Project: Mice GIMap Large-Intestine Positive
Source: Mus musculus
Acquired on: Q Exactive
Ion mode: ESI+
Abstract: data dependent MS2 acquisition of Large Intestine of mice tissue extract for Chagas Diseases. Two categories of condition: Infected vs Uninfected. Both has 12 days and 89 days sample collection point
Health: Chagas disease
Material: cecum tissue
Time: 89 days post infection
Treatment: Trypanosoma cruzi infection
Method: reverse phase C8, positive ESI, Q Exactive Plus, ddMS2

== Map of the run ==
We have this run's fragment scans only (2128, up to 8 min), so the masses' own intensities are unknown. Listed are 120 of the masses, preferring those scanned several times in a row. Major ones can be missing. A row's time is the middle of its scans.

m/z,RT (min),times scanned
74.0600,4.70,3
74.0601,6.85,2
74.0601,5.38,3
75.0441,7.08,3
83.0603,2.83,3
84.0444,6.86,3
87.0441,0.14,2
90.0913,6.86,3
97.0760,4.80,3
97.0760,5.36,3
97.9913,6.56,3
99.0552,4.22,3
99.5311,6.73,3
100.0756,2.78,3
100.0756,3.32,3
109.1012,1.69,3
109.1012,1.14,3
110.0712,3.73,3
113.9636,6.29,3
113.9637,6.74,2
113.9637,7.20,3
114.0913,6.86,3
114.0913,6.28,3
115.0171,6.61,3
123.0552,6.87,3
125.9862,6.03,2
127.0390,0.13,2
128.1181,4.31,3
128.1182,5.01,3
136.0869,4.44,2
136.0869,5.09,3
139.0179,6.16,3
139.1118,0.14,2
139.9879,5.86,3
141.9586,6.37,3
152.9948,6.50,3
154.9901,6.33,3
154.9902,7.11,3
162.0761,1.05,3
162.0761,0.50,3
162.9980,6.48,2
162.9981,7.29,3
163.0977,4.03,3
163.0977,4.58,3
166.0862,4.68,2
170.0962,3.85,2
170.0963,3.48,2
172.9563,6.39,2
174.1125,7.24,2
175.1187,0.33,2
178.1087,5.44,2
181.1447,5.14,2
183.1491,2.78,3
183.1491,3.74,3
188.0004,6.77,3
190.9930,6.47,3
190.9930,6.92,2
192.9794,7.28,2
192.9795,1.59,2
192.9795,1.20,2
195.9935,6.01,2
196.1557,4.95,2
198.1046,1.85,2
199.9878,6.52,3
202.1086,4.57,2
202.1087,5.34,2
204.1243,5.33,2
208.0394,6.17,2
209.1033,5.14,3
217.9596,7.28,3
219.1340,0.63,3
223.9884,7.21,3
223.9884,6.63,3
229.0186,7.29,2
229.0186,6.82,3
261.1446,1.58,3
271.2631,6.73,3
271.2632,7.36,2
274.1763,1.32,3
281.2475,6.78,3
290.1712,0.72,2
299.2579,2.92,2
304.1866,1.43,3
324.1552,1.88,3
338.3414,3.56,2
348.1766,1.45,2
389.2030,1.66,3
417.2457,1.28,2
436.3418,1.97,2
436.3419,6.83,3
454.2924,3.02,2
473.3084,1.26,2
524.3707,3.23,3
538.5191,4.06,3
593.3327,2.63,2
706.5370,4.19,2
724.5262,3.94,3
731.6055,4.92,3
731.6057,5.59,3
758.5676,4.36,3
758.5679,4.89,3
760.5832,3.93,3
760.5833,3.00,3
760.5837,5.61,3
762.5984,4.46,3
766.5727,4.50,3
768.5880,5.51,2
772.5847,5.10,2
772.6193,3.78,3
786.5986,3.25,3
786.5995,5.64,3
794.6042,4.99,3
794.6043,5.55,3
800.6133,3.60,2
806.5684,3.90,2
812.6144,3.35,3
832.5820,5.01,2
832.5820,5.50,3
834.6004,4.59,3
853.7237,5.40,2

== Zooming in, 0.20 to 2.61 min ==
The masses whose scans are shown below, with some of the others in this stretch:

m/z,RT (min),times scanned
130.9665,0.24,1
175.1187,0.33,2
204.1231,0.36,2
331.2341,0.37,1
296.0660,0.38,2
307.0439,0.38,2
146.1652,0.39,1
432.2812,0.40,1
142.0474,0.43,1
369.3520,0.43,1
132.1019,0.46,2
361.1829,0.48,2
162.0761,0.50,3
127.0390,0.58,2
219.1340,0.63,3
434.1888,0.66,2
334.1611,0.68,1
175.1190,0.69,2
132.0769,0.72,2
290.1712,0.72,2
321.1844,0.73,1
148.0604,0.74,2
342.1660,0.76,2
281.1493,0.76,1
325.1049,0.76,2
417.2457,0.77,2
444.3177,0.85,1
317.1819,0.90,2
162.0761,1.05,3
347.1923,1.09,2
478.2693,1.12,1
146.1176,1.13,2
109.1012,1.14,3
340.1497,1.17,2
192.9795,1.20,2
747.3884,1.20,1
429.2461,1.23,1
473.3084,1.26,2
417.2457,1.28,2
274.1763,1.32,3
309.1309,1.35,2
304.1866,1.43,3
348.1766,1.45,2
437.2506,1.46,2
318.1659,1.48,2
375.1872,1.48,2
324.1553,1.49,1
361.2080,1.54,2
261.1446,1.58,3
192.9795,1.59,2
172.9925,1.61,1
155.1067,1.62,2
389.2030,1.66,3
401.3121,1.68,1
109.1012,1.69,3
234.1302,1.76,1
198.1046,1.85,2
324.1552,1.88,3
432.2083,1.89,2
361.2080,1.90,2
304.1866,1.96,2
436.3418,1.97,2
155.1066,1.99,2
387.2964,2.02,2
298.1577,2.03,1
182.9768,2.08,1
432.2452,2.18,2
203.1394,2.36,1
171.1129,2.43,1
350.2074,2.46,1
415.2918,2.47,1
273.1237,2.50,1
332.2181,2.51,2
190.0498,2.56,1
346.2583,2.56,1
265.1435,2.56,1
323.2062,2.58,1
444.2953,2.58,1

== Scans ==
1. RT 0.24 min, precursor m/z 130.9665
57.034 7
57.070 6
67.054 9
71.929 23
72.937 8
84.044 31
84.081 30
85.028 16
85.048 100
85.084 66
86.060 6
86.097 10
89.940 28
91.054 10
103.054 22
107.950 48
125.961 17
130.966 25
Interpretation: Reads as inorganic or metal-containing ion. A better scan would help confirm this. (p = 0.78)

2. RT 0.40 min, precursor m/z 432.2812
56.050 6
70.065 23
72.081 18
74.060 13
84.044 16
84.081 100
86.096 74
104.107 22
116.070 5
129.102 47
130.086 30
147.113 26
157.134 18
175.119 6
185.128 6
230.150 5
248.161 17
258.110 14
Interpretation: Low-mass fragments fit 157.134 C8H17N2O+, 147.113 C6H15N2O2+, 130.086 C6H12NO2+, 129.102 C6H13N2O+, 104.107 C5H14NO+, 86.096 C5H12N+, 84.081 C5H10N+, 84.044 C4H6NO+, 74.060 C3H8NO+, 72.081 C4H10N+, 70.065 C4H8N+, 56.050 C3H6N+. Possible markers: 104.107 (choline), 84.081 (lysine or pipecolate immonium), 84.044 (glutamate or glutamine fragment). Ranked ion formulas (unconfirmed): C19H38N5O6+ 0.22. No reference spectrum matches. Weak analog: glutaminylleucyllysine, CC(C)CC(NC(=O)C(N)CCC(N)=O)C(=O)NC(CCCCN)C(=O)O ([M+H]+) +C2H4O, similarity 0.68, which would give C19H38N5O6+.

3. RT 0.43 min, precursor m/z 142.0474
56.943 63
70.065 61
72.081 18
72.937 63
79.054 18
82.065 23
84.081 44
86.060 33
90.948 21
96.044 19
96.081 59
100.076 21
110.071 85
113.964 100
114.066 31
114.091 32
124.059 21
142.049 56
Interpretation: Tentative composition C4H9NNaO3+. Some main peaks are unassigned, so the spectrum may be mixed.

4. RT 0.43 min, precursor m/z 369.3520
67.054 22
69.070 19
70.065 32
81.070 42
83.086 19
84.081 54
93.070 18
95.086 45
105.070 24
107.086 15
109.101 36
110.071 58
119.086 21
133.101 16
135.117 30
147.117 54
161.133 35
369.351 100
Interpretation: Low-mass fragments fit 161.133 C12H17+, 147.117 C11H15+, 135.117 C10H15+, 133.101 C10H13+, 119.086 C9H11+, 110.071 C5H8N3+, 109.101 C8H13+, 107.086 C8H11+, 105.070 C8H9+, 95.086 C7H11+, 93.070 C7H9+, 84.081 C5H10N+, 83.086 C6H11+, 81.070 C6H9+, 70.065 C4H8N+, 69.070 C5H9+, 67.054 C5H7+. Possible markers: 110.071 (histidine immonium), 84.081 (lysine or pipecolate immonium), 70.065 (proline immonium). No formula scored well. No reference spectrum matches.

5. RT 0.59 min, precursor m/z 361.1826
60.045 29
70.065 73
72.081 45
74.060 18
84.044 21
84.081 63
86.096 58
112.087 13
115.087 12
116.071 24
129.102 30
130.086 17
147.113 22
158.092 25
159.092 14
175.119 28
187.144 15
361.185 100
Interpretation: Low-mass fragments fit 159.092 C10H11N2+, 158.092 C6H12N3O2+, 147.113 C6H15N2O2+, 130.086 C6H12NO2+, 129.102 C6H13N2O+, 116.071 C5H10NO2+, 115.087 C5H11N2O+, 112.087 C5H10N3+, 86.096 C5H12N+, 84.081 C5H10N+, 84.044 C4H6NO+, 74.060 C3H8NO+, 72.081 C4H10N+, 70.065 C4H8N+, 60.045 C2H6NO+. Possible markers: 159.092 (tryptophan immonium), 86.096 (leucine or isoleucine immonium), 84.081 (lysine or pipecolate immonium). Ranked ion formulas (unconfirmed): C13H25N6O6+ 0.37. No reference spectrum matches.

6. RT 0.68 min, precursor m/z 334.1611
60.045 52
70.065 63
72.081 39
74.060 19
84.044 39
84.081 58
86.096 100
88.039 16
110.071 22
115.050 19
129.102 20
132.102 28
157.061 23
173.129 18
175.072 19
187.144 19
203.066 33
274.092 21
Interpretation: Ion C13H24N3O7+, likely [M+H]+ of C13H23N3O7; structure open. (p = 0.96). Class: Polypeptides.
Chance of each structure for C13H23N3O7 [M+H]+:
  Ser-Asp-Ile, CCC(C)C(NC(=O)C(CC(=O)O)NC(=O)C(N)CO)C(=O)O 0.18
  not listed 0.82
Peak assignments:
  60.045: C2H6NO+
  70.065: C4H8N+
  72.081: C4H10N+
  74.060: C3H8NO+
  84.044: C4H6NO+
  84.081: C5H10N+
  86.096: C5H12N+
  88.039: C3H6NO2+
  110.071: C5H8N3+
  115.050: C4H7N2O2+
  129.102: C6H13N2O+
  132.102: C6H14NO2+
  157.061: C6H9N2O3+
  173.129: C8H17N2O2+
  175.072: C6H11N2O4+
  187.144: C9H19N2O2+
  203.066: C7H11N2O5+
  274.092: C11H16NO7+

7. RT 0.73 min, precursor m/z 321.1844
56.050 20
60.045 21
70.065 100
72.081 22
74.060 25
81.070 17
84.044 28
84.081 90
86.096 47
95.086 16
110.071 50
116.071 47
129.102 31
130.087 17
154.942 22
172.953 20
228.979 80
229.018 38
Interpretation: Ion C13H26N3O6+, likely [M+H]+ of C13H25N3O6; structure open. What was isolated is the M+1 isotope of that ion. (p = 0.79)

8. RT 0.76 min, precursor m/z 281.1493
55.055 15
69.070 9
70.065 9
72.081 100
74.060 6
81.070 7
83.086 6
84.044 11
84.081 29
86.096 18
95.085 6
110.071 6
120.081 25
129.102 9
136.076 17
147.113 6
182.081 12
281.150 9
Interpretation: [M+H]+ of C14H20N2O4; a weak lead is Val-Tyr, CC(C)C(N)C(=O)NC(Cc1ccc(O)cc1)C(=O)O or something close to it. (p = 0.54). Class: Carboxylic acids and derivatives.
Peak assignments:
  55.055: C4H7+
  69.070: C5H9+
  70.065: C4H8N+
  72.081: C4H10N+
  74.060: C3H8NO+
  81.070: C6H9+
  83.086: C6H11+
  84.044: C4H6NO+
  84.081: C5H10N+
  86.096: C5H12N+
  95.085: C7H11+
  120.081: C8H10N+
  129.102: C6H13N2O+
  136.076: C8H10NO+
  147.113: C6H15N2O2+
  182.081: C9H12NO3+
  281.150: C14H21N2O4+ precursor

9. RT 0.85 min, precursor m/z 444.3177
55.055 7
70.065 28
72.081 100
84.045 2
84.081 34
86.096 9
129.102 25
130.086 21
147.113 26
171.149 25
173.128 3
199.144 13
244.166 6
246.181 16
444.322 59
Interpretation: Low-mass fragments fit 171.149 C9H19N2O+, 147.113 C6H15N2O2+, 130.086 C6H12NO2+, 129.102 C6H13N2O+, 86.096 C5H12N+, 84.081 C5H10N+, 72.081 C4H10N+, 70.065 C4H8N+, 55.055 C4H7+. Possible markers: 84.081 (lysine or pipecolate immonium), 70.065 (proline immonium). Ranked ion formulas (unconfirmed): C21H42N5O5+ 0.34. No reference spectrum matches.

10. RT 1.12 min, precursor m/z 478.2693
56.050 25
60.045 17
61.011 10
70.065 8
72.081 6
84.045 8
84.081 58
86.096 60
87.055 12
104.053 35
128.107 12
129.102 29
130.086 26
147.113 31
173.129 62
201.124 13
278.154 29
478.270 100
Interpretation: Ion C20H40N5O6S+, likely [M+H]+ of C20H39N5O6S; structure open. (p = 0.84).
Chance of each structure for C20H39N5O6S [M+H]+:
  CCC(C)C(NC(=O)C(N)CO)C(=O)NC(CCSC)C(=O)NC(CCCCN)C(=O)O (in silico) 0.06
  CSCCC(NC(=O)C(CC(C)C)NC(=O)C(N)CO)C(=O)NC(CCCCN)C(=O)O (in silico) 0.04
  not listed 0.90
Peak assignments:
  56.050: C3H6N+
  60.045: C2H6NO+
  61.011: C2H5S+
  70.065: C4H8N+
  72.081: C4H10N+
  84.045: C4H6NO+
  84.081: C5H10N+
  86.096: C5H12N+
  87.055: C3H7N2O+
  104.053: C4H10NS+
  128.107: C7H14NO+
  129.102: C6H13N2O+
  130.086: C6H12NO2+
  147.113: C6H15N2O2+
  173.129: C8H17N2O2+
  201.124: C9H17N2O3+
  278.154: C11H24N3O3S+
  478.270: C20H40N5O6S+ precursor

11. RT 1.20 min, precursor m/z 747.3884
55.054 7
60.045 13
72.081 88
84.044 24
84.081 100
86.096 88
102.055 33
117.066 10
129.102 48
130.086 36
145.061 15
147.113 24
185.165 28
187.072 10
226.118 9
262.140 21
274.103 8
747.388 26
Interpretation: [M+H]+ of C31H54N8O13; a weak lead is CC(C)CC(NC(=O)C(N)C(C)C)C(=O)NC(CO)C(=O)NCC(=O)NC(CCC(=O)O)C(=O)NC(CC(=O)O)C(=O)NC(CCCCN)C(=O)O or something close to it. (p = 0.52).
Chance of each structure for C31H54N8O13 [M+H]+:
  CC(C)CC(NC(=O)C(N)C(C)C)C(=O)NC(CO)C(=O)NCC(=O)NC(CCC(=O)O)C(=O)NC(CC(=O)O)C(=O)NC(CCCCN)C(=O)O 0.33
  not listed 0.67
Peak assignments:
  55.054: C4H7+
  60.045: C2H6NO+
  72.081: C4H10N+
  84.044: C4H6NO+
  84.081: C5H10N+
  86.096: C5H12N+
  102.055: C4H8NO2+
  117.066: C4H9N2O2+
  129.102: C6H13N2O+
  130.086: C6H12NO2+
  145.061: C5H9N2O3+
  147.113: C6H15N2O2+
  185.165: C10H21N2O+
  187.072: C7H11N2O4+
  226.118: C10H16N3O3+
  262.140: C10H20N3O5+
  274.103: C10H16N3O6+
  747.388: C31H55N8O13+ precursor

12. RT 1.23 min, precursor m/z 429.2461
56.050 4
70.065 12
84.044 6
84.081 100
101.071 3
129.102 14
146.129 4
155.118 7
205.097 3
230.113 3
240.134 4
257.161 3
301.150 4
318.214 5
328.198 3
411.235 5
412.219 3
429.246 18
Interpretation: Low-mass fragments fit 155.118 C8H15N2O+, 129.102 C6H13N2O+, 84.081 C5H10N+, 84.044 C4H6NO+, 70.065 C4H8N+. Possible markers: 84.081 (lysine or pipecolate immonium). Ranked ion formulas (unconfirmed): C18H33N6O6+ 0.44. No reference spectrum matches.

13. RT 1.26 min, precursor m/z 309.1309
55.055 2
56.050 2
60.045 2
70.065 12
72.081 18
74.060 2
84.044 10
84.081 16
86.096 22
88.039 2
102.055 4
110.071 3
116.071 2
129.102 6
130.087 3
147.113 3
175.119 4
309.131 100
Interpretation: Low-mass fragments fit 147.113 C6H15N2O2+, 130.087 C6H12NO2+, 129.102 C6H13N2O+, 116.071 C5H10NO2+, 110.071 C5H8N3+, 102.055 C4H8NO2+, 88.039 C3H6NO2+, 86.096 C5H12N+, 84.081 C5H10N+, 84.044 C4H6NO+, 74.060 C3H8NO+, 72.081 C4H10N+, 70.065 C4H8N+, 60.045 C2H6NO+, 56.050 C3H6N+, 55.055 C4H7+. Possible markers: 86.096 (leucine or isoleucine immonium), 84.081 (lysine or pipecolate immonium), 84.044 (glutamate or glutamine fragment). Ranked ion formulas (unconfirmed): C12H17N6O4+ 0.16. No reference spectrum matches.

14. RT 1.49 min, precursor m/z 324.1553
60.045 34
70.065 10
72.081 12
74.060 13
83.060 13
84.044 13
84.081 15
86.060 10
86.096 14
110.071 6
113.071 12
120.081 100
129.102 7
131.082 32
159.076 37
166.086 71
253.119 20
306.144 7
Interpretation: Likely Ala-Ser-Phe, CC(N)C(=O)NC(CO)C(=O)NC(Cc1ccccc1)C(=O)O or a close isomer (C15H21N3O5, [M+H]+). (p = 0.77). Class: Polypeptides.
Peak assignments:
  60.045: C2H6NO+
  70.065: C4H8N+
  72.081: C4H10N+
  74.060: C3H8NO+
  83.060: C4H7N2+
  84.044: C4H6NO+
  84.081: C5H10N+
  86.060: C4H8NO+
  86.096: C5H12N+
  110.071: C5H8N3+
  113.071: C5H9N2O+
  120.081: C8H10N+
  129.102: C6H13N2O+
  131.082: C5H11N2O2+
  159.076: C6H11N2O3+
  166.086: C9H12NO2+
  253.119: C12H17N2O4+
  306.144: C15H20N3O4+

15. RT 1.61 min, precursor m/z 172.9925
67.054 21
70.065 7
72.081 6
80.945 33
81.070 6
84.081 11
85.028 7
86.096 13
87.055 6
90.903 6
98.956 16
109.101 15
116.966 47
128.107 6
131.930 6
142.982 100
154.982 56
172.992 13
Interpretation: Precursor loses H2O to 154.982, CH2O to 142.982. No formula scored well. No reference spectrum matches.

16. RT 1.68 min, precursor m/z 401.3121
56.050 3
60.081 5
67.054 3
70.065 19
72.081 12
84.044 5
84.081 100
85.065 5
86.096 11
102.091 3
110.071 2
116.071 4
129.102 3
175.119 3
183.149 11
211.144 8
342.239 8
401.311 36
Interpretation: Tentative composition C20H41N4O4+. (p = 0.74).
Peak assignments:
  60.081: C3H10N+
  70.065: C4H8N+
  72.081: C4H10N+
  84.044: C4H6NO+
  84.081: C5H10N+
  85.065: C5H9O+
  86.096: C5H12N+
  183.149: C10H19N2O+
  211.144: C11H19N2O2+
  342.239: C17H32N3O4+
  401.311: C20H41N4O4+ precursor

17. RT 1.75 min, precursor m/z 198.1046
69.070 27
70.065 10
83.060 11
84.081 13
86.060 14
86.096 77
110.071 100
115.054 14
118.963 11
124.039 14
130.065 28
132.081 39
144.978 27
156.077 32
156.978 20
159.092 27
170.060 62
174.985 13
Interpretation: Low-mass fragments fit 130.065 C9H8N+, 110.071 C5H8N3+, 86.096 C5H12N+, 84.081 C5H10N+, 83.060 C4H7N2+, 70.065 C4H8N+, 69.070 C5H9+. Possible markers: 130.065 (indole methylene), 110.071 (histidine immonium), 86.096 (leucine or isoleucine immonium). No formula scored well. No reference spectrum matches.

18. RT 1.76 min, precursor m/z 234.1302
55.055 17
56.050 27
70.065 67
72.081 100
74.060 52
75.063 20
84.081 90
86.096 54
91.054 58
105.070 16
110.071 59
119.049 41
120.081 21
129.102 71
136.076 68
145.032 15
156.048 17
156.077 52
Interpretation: Low-mass fragments fit 120.081 C8H10N+, 105.070 C8H9+, 91.054 C7H7+, 84.081 C5H10N+, 72.081 C4H10N+, 70.065 C4H8N+, 56.050 C3H6N+, 55.055 C4H7+. Possible markers: 120.081 (phenylalanine immonium), 91.054 (benzyl or tropylium), 84.081 (lysine or pipecolate immonium). No formula scored well. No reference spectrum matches.

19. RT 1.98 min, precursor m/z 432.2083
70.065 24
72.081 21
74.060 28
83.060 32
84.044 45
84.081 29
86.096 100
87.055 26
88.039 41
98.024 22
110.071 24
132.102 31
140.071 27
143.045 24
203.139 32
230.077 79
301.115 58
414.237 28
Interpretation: Ion C17H30N5O8+, likely [M+H]+ of C17H29N5O8; structure open. A better scan would help confirm this. (p = 0.80).
Peak assignments:
  70.065: C4H8N+
  72.081: C4H10N+
  74.060: C3H8NO+
  83.060: C4H7N2+
  84.044: C4H6NO+
  84.081: C5H10N+
  86.096: C5H12N+
  87.055: C3H7N2O+
  88.039: C3H6NO2+
  98.024: C4H4NO2+
  110.071: C5H8N3+
  132.102: C6H14NO2+
  140.071: C7H10NO2+
  143.045: C5H7N2O3+
  203.139: C9H19N2O3+
  230.077: C8H12N3O5+
  301.115: C11H17N4O6+

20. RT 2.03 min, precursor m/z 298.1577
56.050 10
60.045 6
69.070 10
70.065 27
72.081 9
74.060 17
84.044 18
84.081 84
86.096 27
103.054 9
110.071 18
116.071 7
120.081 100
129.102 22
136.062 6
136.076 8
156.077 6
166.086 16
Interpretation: Low-mass fragments fit 156.077 C6H10N3O2+, 136.076 C8H10NO+, 129.102 C6H13N2O+, 120.081 C8H10N+, 116.071 C5H10NO2+, 110.071 C5H8N3+, 103.054 C8H7+, 86.096 C5H12N+, 84.081 C5H10N+, 84.044 C4H6NO+, 74.060 C3H8NO+, 72.081 C4H10N+, 70.065 C4H8N+, 69.070 C5H9+, 60.045 C2H6NO+, 56.050 C3H6N+. Possible markers: 120.081 (phenylalanine immonium), 110.071 (histidine immonium), 86.096 (leucine or isoleucine immonium). Ranked ion formulas (unconfirmed): C14H24N3O2S+ 0.39. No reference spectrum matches.

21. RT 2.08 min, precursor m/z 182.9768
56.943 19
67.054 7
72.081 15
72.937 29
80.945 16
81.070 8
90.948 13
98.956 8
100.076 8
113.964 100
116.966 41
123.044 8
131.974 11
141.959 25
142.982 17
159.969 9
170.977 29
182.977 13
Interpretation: No formula scored well. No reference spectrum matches.

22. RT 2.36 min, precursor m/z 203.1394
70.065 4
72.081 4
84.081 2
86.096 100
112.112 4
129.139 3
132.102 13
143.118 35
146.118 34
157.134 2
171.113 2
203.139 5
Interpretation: [M+H]+ of C9H18N2O3; a weak lead is methyl (2S)-2-[(2-aminoacetyl)amino]-4-methylpentanoate, COC(=O)C(CC(C)C)NC(=O)CN or something close to it. (p = 0.65).
Peak assignments:
  72.081: C4H10N+
  86.096: C5H12N+
  132.102: C6H14NO2+
  143.118: C7H15N2O+
  146.118: C7H16NO2+
  203.139: C9H19N2O3+ precursor

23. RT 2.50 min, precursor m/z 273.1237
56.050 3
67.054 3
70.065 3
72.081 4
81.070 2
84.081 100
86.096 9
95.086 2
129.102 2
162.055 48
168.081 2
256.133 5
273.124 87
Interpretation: Tentative composition C15H17N2O3+. (p = 0.64).
Chance of each structure for C15H16N2O3 [M+H]+:
  N-(2-oxochromen-6-yl)piperidine-2-carboxamide, O=C(Nc1ccc2oc(=O)ccc2c1)C1CCCCN1 0.07
  1-oxo-2-[(3S)-2-oxoazepan-3-yl]-3H-isoindole-4-carbaldehyde, O=Cc1cccc2c1CN(C1CCCCNC1=O)C2=O 0.04
  4-methyl-2-[(3S)-2-oxoazepan-3-yl]isoindole-1,3-dione, Cc1cccc2c1C(=O)N(C1CCCCNC1=O)C2=O 0.03
  not listed 0.86
Peak assignments:
  72.081: C4H10N+
  84.081: C5H10N+
  86.096: C5H12N+
  162.055: C9H8NO2+
  273.124: C15H17N2O3+ precursor

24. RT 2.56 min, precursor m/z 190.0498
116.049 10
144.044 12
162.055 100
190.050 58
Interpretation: Tentatively Kynurenic acid, O=C(O)c1cc(=O)c2ccccc2[nH]1 (C10H7NO3, [M+H]+). (p = 0.68).
Chance of each structure for C10H7NO3 [M+H]+:
  Kynurenic acid, O=C(O)c1cc(=O)c2ccccc2[nH]1 0.68
  8-hydroxy-2-quinolinecarboxylic acid, O=C(O)c1ccc2cccc(O)c2n1 0.05
  not listed 0.27
Peak assignments:
  116.049: C8H6N+
  144.044: C9H6NO+
  162.055: C9H8NO2+
  190.050: C10H8NO3+ precursor

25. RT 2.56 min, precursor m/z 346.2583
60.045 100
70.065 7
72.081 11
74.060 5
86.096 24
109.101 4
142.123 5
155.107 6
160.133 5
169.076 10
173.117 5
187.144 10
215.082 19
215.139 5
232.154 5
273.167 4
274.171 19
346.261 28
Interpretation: Tentative composition C18H36NO5+. Another ion of the same compound would help confirm this. (p = 0.64).
Peak assignments:
  109.101: C8H13+
  155.107: C9H15O2+
  160.133: C8H18NO2+
  173.117: C9H17O3+
  232.154: C11H22NO4+
  346.261: C18H36NO5+ precursor

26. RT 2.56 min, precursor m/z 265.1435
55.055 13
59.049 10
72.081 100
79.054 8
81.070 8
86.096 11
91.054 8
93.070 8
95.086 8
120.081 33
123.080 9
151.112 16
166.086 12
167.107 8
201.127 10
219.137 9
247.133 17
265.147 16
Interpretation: Precursor loses H2O to 247.133. Low-mass fragments fit 151.112 C10H15O+, 123.080 C8H11O+, 120.081 C8H10N+, 95.086 C7H11+, 93.070 C7H9+, 91.054 C7H7+, 86.096 C5H12N+, 81.070 C6H9+, 79.054 C6H7+, 72.081 C4H10N+, 59.049 C3H7O+, 55.055 C4H7+. Possible markers: 120.081 (phenylalanine immonium). No formula scored well. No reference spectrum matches.

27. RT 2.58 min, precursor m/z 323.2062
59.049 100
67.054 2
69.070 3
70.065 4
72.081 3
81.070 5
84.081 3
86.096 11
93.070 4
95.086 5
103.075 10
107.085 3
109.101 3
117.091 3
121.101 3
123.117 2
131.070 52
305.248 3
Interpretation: Low-mass fragments fit 131.070 C6H11O3+, 103.075 C5H11O2+, 86.096 C5H12N+, 59.049 C3H7O+. No formula scored well. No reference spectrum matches.

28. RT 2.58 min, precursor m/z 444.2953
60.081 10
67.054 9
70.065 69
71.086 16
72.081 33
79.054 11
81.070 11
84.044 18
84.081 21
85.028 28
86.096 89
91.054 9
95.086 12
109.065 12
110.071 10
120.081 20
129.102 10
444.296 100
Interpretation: Ion C23H42NO7+, likely [M+H]+ of C23H41NO7; structure open. A better scan would help confirm this. (p = 0.75).
Peak assignments:
  60.081: C3H10N+
  67.054: C5H7+
  70.065: C4H8N+
  71.086: C5H11+
  72.081: C4H10N+
  79.054: C6H7+
  81.070: C6H9+
  84.044: C4H6NO+
  84.081: C5H10N+
  85.028: C4H5O2+
  86.096: C5H12N+
  91.054: C7H7+
  95.086: C7H11+
  109.065: C7H9O+
  120.081: C8H10N+
  444.296: C23H42NO7+ precursor

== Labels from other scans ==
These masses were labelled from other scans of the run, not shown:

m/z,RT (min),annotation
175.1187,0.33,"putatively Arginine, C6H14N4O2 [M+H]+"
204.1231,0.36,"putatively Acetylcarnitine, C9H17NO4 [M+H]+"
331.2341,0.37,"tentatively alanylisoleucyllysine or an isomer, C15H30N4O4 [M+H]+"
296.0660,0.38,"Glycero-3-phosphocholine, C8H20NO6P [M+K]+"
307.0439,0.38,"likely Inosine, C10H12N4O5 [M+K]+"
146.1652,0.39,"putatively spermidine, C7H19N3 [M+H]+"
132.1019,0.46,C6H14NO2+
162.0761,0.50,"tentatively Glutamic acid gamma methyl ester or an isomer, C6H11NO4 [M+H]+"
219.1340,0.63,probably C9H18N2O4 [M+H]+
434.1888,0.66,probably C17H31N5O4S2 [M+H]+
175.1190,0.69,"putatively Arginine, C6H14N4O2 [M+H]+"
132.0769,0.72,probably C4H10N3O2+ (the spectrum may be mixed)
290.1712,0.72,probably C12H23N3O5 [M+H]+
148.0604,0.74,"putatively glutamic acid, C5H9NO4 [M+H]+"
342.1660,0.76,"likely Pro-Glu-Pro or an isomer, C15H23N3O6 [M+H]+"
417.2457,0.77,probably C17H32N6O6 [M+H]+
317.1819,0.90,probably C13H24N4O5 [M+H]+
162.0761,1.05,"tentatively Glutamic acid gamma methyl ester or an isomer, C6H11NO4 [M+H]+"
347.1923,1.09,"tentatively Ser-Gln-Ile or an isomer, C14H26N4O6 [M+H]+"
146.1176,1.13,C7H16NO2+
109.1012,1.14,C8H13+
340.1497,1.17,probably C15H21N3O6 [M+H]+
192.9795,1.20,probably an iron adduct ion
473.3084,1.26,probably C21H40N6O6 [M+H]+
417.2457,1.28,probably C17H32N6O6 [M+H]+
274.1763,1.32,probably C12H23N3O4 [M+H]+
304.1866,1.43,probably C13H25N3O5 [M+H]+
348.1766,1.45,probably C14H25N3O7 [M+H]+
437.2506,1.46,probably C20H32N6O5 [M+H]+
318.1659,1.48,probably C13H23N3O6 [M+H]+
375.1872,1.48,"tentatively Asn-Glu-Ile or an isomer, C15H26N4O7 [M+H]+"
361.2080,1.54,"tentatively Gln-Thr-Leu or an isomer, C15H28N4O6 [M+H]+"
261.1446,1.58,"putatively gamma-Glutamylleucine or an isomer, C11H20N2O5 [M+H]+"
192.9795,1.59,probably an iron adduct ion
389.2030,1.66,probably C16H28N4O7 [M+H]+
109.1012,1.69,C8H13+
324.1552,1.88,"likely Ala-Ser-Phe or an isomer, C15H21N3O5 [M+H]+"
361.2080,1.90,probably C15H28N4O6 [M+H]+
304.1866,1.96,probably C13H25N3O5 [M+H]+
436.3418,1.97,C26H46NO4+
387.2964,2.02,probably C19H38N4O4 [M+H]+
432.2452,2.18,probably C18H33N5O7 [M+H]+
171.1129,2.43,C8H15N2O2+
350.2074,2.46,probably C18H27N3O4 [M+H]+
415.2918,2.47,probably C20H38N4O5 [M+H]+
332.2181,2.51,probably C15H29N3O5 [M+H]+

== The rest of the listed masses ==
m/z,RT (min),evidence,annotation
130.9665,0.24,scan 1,probably an inorganic or metal-containing ion
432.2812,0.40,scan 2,unknown
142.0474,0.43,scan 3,tentatively C4H9NNaO3+ (the spectrum may be mixed)
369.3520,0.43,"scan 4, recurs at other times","unknown (perhaps background, or a peak's tail)"
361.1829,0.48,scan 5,unknown
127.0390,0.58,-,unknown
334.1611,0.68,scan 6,probably C13H23N3O7 [M+H]+
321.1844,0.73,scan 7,perhaps an isotope peak of C13H26N3O6+
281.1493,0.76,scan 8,"tentatively Val-Tyr or an isomer, C14H20N2O4 [M+H]+"
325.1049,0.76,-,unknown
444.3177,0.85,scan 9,unknown
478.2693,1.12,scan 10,probably C20H39N5O6S [M+H]+
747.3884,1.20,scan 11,"tentatively CC(C)CC(NC(=O)C(N)C(C)C)C(=O)NC(CO)C(=O)NCC(=O)NC(CCC(=O)O)C(=O)NC(CC(=O)O)C(=O)NC(CCCCN)C(=O)O or an isomer, C31H54N8O13 [M+H]+"
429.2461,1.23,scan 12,unknown
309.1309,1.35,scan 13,unknown
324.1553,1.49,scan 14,"likely Ala-Ser-Phe or an isomer, C15H21N3O5 [M+H]+"
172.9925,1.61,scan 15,unknown
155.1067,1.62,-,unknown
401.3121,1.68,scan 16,tentatively C20H41N4O4+
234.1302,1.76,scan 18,unknown
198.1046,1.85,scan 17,unknown
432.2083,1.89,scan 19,probably C17H29N5O8 [M+H]+
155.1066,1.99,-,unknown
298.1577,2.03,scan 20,unknown
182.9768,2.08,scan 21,unknown
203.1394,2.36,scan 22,"tentatively methyl (2S)-2-[(2-aminoacetyl)amino]-4-methylpentanoate or an isomer, C9H18N2O3 [M+H]+"
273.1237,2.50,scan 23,tentatively C15H17N2O3+
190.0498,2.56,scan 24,"tentatively Kynurenic acid, C10H7NO3 [M+H]+"
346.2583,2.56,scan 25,tentatively C18H36NO5+
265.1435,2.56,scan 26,unknown
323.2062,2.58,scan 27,unknown
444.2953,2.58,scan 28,probably C23H41NO7 [M+H]+